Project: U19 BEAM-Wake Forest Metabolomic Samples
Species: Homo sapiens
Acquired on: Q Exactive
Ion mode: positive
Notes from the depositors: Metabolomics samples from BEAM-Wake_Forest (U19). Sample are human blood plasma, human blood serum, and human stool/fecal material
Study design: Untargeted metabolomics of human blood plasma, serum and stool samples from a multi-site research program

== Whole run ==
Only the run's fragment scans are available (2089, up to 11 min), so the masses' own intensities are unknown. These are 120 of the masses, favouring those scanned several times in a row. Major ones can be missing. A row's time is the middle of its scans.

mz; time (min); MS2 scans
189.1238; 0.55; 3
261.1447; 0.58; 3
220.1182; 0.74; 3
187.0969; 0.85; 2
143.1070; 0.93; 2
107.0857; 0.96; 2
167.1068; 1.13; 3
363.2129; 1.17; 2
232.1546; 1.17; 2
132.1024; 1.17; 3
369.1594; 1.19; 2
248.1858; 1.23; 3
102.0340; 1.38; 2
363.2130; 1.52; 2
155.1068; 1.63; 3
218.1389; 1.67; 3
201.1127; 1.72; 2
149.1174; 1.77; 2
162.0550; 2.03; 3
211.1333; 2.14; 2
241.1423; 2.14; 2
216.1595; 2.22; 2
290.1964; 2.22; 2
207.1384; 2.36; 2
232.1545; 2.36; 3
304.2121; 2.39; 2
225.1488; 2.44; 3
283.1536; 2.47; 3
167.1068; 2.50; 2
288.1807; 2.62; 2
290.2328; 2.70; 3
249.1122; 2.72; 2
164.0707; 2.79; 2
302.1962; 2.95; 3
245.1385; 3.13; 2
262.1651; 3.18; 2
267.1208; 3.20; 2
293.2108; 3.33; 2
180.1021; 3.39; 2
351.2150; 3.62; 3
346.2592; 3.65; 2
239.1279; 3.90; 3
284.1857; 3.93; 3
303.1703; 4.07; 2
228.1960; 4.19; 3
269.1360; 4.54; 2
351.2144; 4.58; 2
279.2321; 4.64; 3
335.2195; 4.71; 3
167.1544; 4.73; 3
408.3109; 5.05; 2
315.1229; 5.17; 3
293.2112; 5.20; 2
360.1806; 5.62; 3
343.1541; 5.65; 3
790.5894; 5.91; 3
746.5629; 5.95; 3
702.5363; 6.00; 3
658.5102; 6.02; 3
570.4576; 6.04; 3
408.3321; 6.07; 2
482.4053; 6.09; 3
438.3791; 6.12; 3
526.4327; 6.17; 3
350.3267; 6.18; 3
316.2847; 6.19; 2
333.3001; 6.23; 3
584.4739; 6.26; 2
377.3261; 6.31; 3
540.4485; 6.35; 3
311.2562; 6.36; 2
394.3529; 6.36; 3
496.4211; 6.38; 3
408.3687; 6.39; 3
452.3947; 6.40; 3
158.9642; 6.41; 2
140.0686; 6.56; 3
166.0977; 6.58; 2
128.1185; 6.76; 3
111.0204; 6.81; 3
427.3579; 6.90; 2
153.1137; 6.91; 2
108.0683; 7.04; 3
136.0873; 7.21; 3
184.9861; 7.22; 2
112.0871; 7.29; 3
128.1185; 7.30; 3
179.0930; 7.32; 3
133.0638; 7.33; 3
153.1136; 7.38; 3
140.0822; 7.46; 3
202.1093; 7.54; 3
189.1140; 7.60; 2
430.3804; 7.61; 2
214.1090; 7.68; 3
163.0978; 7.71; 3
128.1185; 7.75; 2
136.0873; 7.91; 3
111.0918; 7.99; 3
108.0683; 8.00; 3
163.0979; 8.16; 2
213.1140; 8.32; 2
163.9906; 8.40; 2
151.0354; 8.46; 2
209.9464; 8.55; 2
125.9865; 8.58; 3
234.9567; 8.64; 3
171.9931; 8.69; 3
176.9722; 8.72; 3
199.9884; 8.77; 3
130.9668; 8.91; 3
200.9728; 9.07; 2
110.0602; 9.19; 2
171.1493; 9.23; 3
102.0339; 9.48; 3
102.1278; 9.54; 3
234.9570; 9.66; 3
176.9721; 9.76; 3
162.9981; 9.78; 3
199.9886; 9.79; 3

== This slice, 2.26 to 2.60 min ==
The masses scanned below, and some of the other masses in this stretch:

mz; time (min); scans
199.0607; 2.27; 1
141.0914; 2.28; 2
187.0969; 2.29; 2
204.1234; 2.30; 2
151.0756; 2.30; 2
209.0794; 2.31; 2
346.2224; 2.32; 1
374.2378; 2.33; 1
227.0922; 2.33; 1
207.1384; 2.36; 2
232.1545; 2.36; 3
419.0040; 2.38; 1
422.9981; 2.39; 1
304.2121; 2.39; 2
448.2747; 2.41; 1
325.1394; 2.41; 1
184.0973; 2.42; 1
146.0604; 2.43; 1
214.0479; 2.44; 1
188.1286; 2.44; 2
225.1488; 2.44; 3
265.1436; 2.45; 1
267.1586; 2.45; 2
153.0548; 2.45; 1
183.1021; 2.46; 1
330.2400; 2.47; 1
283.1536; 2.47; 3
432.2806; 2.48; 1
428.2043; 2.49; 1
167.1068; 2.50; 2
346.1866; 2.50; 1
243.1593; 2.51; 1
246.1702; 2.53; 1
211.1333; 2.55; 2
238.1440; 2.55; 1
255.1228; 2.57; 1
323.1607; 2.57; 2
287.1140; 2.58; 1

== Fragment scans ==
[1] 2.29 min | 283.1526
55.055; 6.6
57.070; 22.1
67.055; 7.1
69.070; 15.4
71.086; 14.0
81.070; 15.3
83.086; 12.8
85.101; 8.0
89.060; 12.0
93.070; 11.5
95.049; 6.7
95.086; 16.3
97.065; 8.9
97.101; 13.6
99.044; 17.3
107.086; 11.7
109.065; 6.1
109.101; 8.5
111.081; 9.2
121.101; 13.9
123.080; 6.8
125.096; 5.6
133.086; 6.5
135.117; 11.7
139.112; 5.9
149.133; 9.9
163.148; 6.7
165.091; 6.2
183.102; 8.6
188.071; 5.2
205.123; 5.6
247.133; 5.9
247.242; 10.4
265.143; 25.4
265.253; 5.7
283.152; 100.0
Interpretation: Losses from the precursor: H2O to 265.143, 2 H2O to 247.133. Small ions: 165.091 C10H13O2+, 163.148 C12H19+, 149.133 C11H17+, 139.112 C9H15O+, 135.117 C10H15+, 133.086 C6H13O3+, 125.096 C8H13O+, 123.080 C8H11O+, 121.101 C9H13+, 111.081 C7H11O+, 109.101 C8H13+, 109.065 C7H9O+, 107.086 C8H11+, 99.044 C5H7O2+, 97.101 C7H13+, 97.065 C6H9O+, 95.086 C7H11+, 95.049 C6H7O+, 93.070 C7H9+, 89.060 C4H9O2+, 85.101 C6H13+, 83.086 C6H11+, 81.070 C6H9+, 71.086 C5H11+, 69.070 C5H9+, 67.055 C5H7+, 57.070 C4H9+, 55.055 C4H7+. Possible markers: 133.086 (polyethylene glycol unit), 89.060 (polyethylene glycol unit). No formula scored well. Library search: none.

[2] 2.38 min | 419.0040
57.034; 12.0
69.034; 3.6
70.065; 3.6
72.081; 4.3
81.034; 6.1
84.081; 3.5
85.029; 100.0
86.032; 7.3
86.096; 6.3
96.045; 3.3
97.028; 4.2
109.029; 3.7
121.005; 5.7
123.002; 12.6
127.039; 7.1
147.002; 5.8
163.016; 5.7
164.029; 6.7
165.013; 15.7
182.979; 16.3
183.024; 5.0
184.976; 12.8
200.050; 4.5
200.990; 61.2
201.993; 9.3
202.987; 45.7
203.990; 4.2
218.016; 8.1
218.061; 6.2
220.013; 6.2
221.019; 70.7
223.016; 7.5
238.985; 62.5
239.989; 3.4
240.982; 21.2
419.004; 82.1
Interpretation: Likely Sucralose, OCC1OC(OC2(CCl)OC(CCl)C(O)C2O)C(O)C(O)C1Cl or a close isomer (C12H19Cl3O8, [M+Na]+). Confidence 0.84. Class: Organooxygen compounds.
Annotated peaks: 419.004: C12H19Cl3NaO8+ precursor; 240.982: C11H7Cl2O2+; 238.985: C6H10Cl2NaO4+ loss of C6H9ClO4; 223.016: C11H8ClO3+; 221.019: C6H11ClNaO5+ loss of C6H8Cl2O3; 127.039: C6H7O3+; 97.028: C5H5O2+; 85.029: C4H5O2+; 81.034: C5H5O+; 57.034: C3H5O+

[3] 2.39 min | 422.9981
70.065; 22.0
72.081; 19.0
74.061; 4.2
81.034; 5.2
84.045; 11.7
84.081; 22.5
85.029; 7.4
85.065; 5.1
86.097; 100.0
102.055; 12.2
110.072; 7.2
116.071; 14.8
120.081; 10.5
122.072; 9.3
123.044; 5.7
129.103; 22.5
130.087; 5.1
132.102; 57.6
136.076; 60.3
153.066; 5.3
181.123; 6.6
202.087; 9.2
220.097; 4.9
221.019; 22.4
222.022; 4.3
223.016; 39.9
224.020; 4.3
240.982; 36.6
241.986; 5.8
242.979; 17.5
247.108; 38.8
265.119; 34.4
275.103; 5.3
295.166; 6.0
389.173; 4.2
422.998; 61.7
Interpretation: Small ions: 153.066 C7H9N2O2+, 136.076 C8H10NO+, 132.102 C6H14NO2+, 130.087 C6H12NO2+, 129.103 C6H13N2O+, 123.044 C7H7O2+, 120.081 C8H10N+, 116.071 C5H10NO2+, 110.072 C5H8N3+, 102.055 C4H8NO2+, 86.097 C5H12N+, 85.065 C5H9O+, 85.029 C4H5O2+, 84.081 C5H10N+, 84.045 C4H6NO+, 81.034 C5H5O+, 72.081 C4H10N+, 70.065 C4H8N+. Possible markers: 136.076 (tyrosine immonium), 86.097 (leucine or isoleucine immonium), 84.081 (lysine or pipecolate immonium). No formula scored well. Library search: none.

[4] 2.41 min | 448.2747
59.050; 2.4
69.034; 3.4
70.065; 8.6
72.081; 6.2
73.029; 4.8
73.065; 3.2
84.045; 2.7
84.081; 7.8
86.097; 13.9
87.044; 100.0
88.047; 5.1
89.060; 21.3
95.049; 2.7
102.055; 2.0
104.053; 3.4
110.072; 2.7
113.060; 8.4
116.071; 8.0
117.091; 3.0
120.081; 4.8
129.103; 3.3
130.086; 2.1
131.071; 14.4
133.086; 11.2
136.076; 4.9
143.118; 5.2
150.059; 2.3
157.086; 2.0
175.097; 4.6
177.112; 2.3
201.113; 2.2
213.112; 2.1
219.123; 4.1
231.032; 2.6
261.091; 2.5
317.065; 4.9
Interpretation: Best ion formula, uncertain: C18H42NO11+. Confidence 0.66.
Annotated peaks: 219.123: C10H19O5+; 175.097: C8H15O4+; 133.086: C6H13O3+; 131.071: C6H11O3+; 113.060: C6H9O2+; 89.060: C4H9O2+; 87.044: C4H7O2+; 73.029: C3H5O2+

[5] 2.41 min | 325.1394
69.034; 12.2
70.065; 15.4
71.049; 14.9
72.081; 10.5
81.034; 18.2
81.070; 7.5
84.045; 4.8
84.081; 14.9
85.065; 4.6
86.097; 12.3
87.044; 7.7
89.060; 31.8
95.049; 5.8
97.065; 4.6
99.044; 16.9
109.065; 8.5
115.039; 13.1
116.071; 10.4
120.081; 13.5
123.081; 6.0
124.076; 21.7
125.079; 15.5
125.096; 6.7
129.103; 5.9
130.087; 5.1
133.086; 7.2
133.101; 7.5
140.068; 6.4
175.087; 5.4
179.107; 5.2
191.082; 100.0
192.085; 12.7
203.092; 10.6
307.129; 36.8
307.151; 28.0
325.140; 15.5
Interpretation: [M+H]+ of C15H20N2O6; best candidate, uncertain: Quinoxalinedione + 2Methyl +, Cc1cc2[nH]c(=O)c(=O)n(CC(O)C(O)C(O)CO)c2cc1C. Confidence 0.55.
Candidates for C15H20N2O6 [M+H]+, with the chance of each: Quinoxalinedione + 2Methyl +, Cc1cc2[nH]c(=O)c(=O)n(CC(O)C(O)C(O)CO)c2cc1C 55%; Cc1cc2[nH]c(=O)c(=O)n(C(O)C(O)C(O)CCO)c2cc1C (in silico) 5%; Cc1cc2[nH]c(=O)c(=O)[nH]c2c(CC(O)C(O)C(O)CO)c1C 3%; none of these 37%
Annotated peaks: 325.140: C15H21N2O6+ precursor; 307.129: C15H19N2O5+ loss of H2O; 203.092: C9H15O5+ loss of C6H6N2O; 191.082: C10H11N2O2+ loss of C5H10O4; 179.107: C11H15O2+ loss of C4H6N2O4; 175.087: C10H11N2O+ loss of C5H10O5; 133.101: C10H13+ loss of C5H8N2O6; 133.086: C6H13O3+ loss of C9H8N2O3; 130.087: C6H12NO2+ loss of C9H9NO4; 129.103: C6H13N2O+ loss of C9H8O5; 125.096: C8H13O+; 124.076: C7H10NO+; 123.081: C8H11O+; 120.081: C8H10N+; 116.071: C5H10NO2+; 115.039: C5H7O3+; 109.065: C7H9O+; 99.044: C5H7O2+; 97.065: C6H9O+; 95.049: C6H7O+; 89.060: C4H9O2+; 87.044: C4H7O2+; 86.097: C5H12N+; 85.065: C5H9O+; 84.081: C5H10N+; 84.045: C4H6NO+; 81.070: C6H9+; 81.034: C5H5O+; 72.081: C4H10N+; 71.049: C4H7O+; 70.065: C4H8N+; 69.034: C4H5O+

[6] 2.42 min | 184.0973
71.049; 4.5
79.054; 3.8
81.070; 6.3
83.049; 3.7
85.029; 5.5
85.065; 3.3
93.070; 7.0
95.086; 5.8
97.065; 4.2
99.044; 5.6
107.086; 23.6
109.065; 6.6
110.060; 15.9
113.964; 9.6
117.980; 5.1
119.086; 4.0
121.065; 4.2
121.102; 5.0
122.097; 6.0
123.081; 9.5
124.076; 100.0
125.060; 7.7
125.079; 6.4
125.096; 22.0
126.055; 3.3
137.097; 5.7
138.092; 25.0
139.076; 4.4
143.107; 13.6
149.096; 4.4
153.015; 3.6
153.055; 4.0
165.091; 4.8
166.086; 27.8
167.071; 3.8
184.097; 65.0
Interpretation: C9H14NO3+; most likely C9H13NO3 as [M+H]+. No structure assigned. Confidence 0.84.
Candidates for C9H13NO3 [M+H]+, with the chance of each: CC1(C)OC(=O)C2C(=O)NCCC21 7%; O=C(O)CC12CCCN1C(=O)CC2 (in silico) 4%; none of these 89%
Annotated peaks: 184.097: C9H14NO3+ precursor; 166.086: C9H12NO2+ loss of H2O; 153.055: C8H9O3+ loss of CH5N; 139.076: C8H11O2+ loss of CH3NO; 138.092: C8H12NO+ loss of CH2O2; 125.096: C8H13O+ loss of CHNO2; 125.060: C7H9O2+ loss of C2H5NO; 124.076: C7H10NO+ loss of C2H4O2; 123.081: C8H11O+ loss of CH3NO2; 122.097: C8H12N+ loss of CH2O3; 121.065: C8H9O+ loss of CH5NO2; 110.060: C6H8NO+ loss of C3H6O2; 109.065: C7H9O+ loss of C2H5NO2; 107.086: C8H11+ loss of CH3NO3; 99.044: C5H7O2+ loss of C4H7NO; 97.065: C6H9O+ loss of C3H5NO2; 95.086: C7H11+ loss of C2H3NO3; 93.070: C7H9+ loss of C2H5NO3; 85.029: C4H5O2+ loss of C5H9NO; 81.070: C6H9+ loss of C3H5NO3; 71.049: C4H7O+ loss of C5H7NO2

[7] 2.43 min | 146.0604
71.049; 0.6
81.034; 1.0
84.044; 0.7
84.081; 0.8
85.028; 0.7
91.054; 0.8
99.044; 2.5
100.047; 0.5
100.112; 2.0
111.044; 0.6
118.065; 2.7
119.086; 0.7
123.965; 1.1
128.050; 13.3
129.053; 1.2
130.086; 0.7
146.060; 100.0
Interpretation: Best ion formula, uncertain: C9H8NO+. Confidence 0.78.
Annotated peaks: 146.060: C9H8NO+ precursor; 128.050: C9H6N+ loss of H2O; 118.065: C8H8N+ loss of CO; 91.054: C7H7+ loss of C2HNO; 81.034: C5H5O+ loss of C4H3N

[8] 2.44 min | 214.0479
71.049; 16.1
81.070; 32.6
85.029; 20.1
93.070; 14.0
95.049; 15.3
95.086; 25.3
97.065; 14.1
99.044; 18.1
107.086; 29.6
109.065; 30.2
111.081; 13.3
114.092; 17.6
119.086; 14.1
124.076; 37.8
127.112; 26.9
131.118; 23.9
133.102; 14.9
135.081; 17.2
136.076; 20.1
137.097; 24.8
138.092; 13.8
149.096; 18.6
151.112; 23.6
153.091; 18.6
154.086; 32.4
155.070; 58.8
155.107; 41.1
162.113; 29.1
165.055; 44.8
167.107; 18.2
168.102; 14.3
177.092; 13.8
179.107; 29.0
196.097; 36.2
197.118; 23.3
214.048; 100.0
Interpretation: Composition C10H9NNaO3+; not identified further. This ion alone may not settle the call. Some main peaks are unassigned, so the spectrum may be mixed.

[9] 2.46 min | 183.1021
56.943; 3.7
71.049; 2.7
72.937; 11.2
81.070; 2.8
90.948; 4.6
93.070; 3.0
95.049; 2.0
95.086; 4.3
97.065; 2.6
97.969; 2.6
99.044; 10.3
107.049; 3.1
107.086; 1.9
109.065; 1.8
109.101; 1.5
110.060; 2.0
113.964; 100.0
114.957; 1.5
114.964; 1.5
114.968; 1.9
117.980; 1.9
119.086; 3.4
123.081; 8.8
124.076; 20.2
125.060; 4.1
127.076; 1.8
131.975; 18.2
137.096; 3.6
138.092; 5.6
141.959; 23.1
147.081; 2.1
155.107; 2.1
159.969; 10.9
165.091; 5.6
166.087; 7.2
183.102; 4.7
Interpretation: Reads as inorganic or metal-containing ion. Confidence 0.80.

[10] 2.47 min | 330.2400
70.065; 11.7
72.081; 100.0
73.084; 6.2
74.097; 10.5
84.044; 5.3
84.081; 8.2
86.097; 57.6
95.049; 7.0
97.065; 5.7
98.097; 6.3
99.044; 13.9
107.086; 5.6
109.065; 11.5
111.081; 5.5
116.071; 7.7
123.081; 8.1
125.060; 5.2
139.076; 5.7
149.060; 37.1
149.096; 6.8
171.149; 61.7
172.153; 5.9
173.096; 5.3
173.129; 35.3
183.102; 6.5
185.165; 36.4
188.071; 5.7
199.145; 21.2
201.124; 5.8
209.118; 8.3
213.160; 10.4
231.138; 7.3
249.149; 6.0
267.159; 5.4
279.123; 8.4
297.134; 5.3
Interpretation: Small ions: 173.129 C8H17N2O2+, 171.149 C9H19N2O+, 149.096 C10H13O+, 139.076 C8H11O2+, 125.060 C7H9O2+, 123.081 C8H11O+, 116.071 C5H10NO2+, 111.081 C7H11O+, 109.065 C7H9O+, 107.086 C8H11+, 99.044 C5H7O2+, 98.097 C6H12N+, 97.065 C6H9O+, 95.049 C6H7O+, 86.097 C5H12N+, 84.081 C5H10N+, 84.044 C4H6NO+, 74.097 C4H12N+, 72.081 C4H10N+, 70.065 C4H8N+. Possible markers: 86.097 (leucine or isoleucine immonium). No formula scored well. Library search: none.

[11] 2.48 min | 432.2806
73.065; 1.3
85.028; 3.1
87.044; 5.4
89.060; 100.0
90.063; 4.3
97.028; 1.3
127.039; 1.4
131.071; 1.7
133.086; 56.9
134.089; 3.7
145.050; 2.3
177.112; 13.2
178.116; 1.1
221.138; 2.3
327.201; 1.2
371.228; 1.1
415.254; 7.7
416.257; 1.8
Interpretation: Likely Nonaethylene glycol, OCCOCCOCCOCCOCCOCCOCCOCCOCCO (C18H38O10, [M+NH4]+). Confidence 0.87. Class: Organooxygen compounds.
Candidates for C18H38O10 [M+NH4]+, with the chance of each: Nonaethylene glycol, OCCOCCOCCOCCOCCOCCOCCOCCOCCO 87%; none of these 13%
Annotated peaks: 415.254: C18H39O10+ loss of NH3; 177.112: C8H17O4+ from *CCOCCOCCOCCO; 133.086: C6H13O3+ from *CCOCCOCCO; 89.060: C4H9O2+ from *CCOCCO; 87.044: C4H7O2+

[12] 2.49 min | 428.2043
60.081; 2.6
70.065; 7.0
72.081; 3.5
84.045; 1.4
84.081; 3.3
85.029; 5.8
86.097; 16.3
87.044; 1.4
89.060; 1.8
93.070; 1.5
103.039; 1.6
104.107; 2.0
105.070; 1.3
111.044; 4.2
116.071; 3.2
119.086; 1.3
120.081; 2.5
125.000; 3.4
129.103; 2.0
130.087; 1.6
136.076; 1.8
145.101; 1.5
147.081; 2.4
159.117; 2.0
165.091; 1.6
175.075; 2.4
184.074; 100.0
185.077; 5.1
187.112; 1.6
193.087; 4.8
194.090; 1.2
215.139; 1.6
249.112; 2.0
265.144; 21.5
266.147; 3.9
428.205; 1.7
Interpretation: A weak lead: LPC 9:1;O2, C17H34NO9P, [M+H]+. Confidence 0.60.
Annotated peaks: 428.205: C17H35NO9P+ precursor; 265.144: C15H21O4+; 193.087: C11H13O3+; 184.074: C5H15NO4P+; 111.044: C6H7O2+; 86.097: C5H12N+; 85.029: C4H5O2+; 70.065: C4H8N+

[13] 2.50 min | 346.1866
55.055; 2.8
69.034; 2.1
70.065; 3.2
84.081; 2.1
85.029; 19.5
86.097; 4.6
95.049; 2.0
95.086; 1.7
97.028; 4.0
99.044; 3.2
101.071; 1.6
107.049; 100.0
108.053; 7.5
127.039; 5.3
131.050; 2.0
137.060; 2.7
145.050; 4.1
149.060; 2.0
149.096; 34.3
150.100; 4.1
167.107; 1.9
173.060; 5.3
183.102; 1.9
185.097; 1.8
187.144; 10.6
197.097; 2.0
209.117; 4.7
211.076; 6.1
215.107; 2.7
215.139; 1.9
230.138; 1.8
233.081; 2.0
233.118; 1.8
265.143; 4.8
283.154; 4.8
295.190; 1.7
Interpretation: Tentatively Rhododendrin, CC(CCc1ccc(O)cc1)OC1OC(CO)C(O)C(O)C1O or a related isomer (C16H24O7, [M+NH4]+). Confidence 0.67. Class: Fatty Acyls.
Annotated peaks: 283.154: C15H23O5+ loss of CH5NO2; 265.143: C15H21O4+; 209.117: C12H17O3+ loss of C4H11NO4; 173.060: C11H9O2+; 149.096: C10H13O+ loss of C6H15NO6; 145.050: C6H9O4+; 127.039: C6H7O3+; 107.049: C7H7O+; 97.028: C5H5O2+; 85.029: C4H5O2+

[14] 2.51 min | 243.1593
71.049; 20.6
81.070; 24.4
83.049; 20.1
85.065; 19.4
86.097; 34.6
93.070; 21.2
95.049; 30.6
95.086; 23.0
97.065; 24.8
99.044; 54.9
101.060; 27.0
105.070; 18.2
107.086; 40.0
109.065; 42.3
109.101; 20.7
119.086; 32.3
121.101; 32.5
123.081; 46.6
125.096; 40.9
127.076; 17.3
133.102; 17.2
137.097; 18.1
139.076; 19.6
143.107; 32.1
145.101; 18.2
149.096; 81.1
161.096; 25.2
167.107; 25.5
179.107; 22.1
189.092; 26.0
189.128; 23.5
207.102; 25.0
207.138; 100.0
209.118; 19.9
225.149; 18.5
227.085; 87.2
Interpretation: Losses from the precursor: H2O to 225.149, 2 H2O to 207.138, 3 H2O to 189.128. Small ions: 143.107 C8H15O2+, 139.076 C8H11O2+, 137.097 C9H13O+, 127.076 C7H11O2+, 125.096 C8H13O+, 123.081 C8H11O+, 121.101 C9H13+, 109.101 C8H13+, 109.065 C7H9O+, 107.086 C8H11+, 101.060 C5H9O2+, 99.044 C5H7O2+, 97.065 C6H9O+, 95.086 C7H11+, 95.049 C6H7O+, 93.070 C7H9+, 86.097 C5H12N+, 85.065 C5H9O+, 83.049 C5H7O+, 81.070 C6H9+, 71.049 C4H7O+. Possible markers: 86.097 (leucine or isoleucine immonium). No formula scored well. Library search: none.

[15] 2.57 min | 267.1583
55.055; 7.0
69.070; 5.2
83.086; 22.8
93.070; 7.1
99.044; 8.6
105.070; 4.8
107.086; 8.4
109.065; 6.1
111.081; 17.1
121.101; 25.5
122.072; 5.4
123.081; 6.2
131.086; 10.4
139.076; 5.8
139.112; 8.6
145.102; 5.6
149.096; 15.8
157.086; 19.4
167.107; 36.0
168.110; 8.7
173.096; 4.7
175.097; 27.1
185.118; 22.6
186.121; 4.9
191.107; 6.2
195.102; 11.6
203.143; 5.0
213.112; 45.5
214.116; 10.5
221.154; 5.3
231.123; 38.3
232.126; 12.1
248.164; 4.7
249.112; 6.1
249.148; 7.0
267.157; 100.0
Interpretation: Losses from the precursor: H2O to 249.148, CH2O2 to 221.154, CH2O2 + H2O to 203.143, C6H10O4 to 121.101. Small ions: 157.086 C8H13O3+, 149.096 C10H13O+, 145.102 C11H13+, 139.112 C9H15O+, 139.076 C8H11O2+, 131.086 C10H11+, 123.081 C8H11O+, 122.072 C6H8N3+, 121.101 C9H13+, 111.081 C7H11O+, 109.065 C7H9O+, 107.086 C8H11+, 105.070 C8H9+, 99.044 C5H7O2+, 93.070 C7H9+, 83.086 C6H11+, 69.070 C5H9+, 55.055 C4H7+. No formula scored well. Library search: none.

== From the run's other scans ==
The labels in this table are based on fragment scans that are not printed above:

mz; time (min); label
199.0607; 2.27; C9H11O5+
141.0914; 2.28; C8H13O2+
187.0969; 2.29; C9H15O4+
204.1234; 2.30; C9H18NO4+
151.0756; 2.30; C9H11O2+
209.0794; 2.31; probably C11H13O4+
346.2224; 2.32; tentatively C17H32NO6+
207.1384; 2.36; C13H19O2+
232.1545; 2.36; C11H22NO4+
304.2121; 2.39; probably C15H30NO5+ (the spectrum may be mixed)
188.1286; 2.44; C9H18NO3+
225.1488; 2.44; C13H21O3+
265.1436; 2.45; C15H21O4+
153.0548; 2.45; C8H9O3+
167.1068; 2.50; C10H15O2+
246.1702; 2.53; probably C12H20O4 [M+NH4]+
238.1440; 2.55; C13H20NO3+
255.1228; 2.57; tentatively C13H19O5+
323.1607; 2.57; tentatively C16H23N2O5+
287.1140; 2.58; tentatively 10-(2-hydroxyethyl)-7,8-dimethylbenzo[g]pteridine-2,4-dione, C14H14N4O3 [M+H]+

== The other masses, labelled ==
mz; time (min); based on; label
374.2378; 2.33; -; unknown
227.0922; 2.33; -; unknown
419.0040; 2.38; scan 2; likely Sucralose or an isomer, C12H19Cl3O8 [M+Na]+
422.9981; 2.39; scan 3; unknown
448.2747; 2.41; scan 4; tentatively C18H42NO11+
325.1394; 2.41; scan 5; tentatively Quinoxalinedione + 2Methyl +, C15H20N2O6 [M+H]+
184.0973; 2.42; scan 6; probably C9H13NO3 [M+H]+
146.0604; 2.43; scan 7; tentatively C9H8NO+
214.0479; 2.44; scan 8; probably C10H9NNaO3+ (the spectrum may be mixed)
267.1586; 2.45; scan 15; unknown
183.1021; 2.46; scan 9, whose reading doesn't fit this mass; unknown
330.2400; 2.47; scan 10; unknown
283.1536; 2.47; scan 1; unknown
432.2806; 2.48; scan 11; likely Nonaethylene glycol, C18H38O10 [M+NH4]+, usually a lab contaminant
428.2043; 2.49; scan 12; tentatively LPC 9:1;O2, C17H34NO9P [M+H]+
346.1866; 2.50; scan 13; tentatively Rhododendrin or an isomer, C16H24O7 [M+NH4]+
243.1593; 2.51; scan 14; unknown
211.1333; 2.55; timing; probably [M+H-H2O]+ of the molecule that gives 246.1702 (C12H20O4)

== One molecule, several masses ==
- At 2.53 min, 2 masses probably come from one molecule, C12H20O4: 246.1702 [M+NH4]+ and 211.1333 [M+H-H2O]+.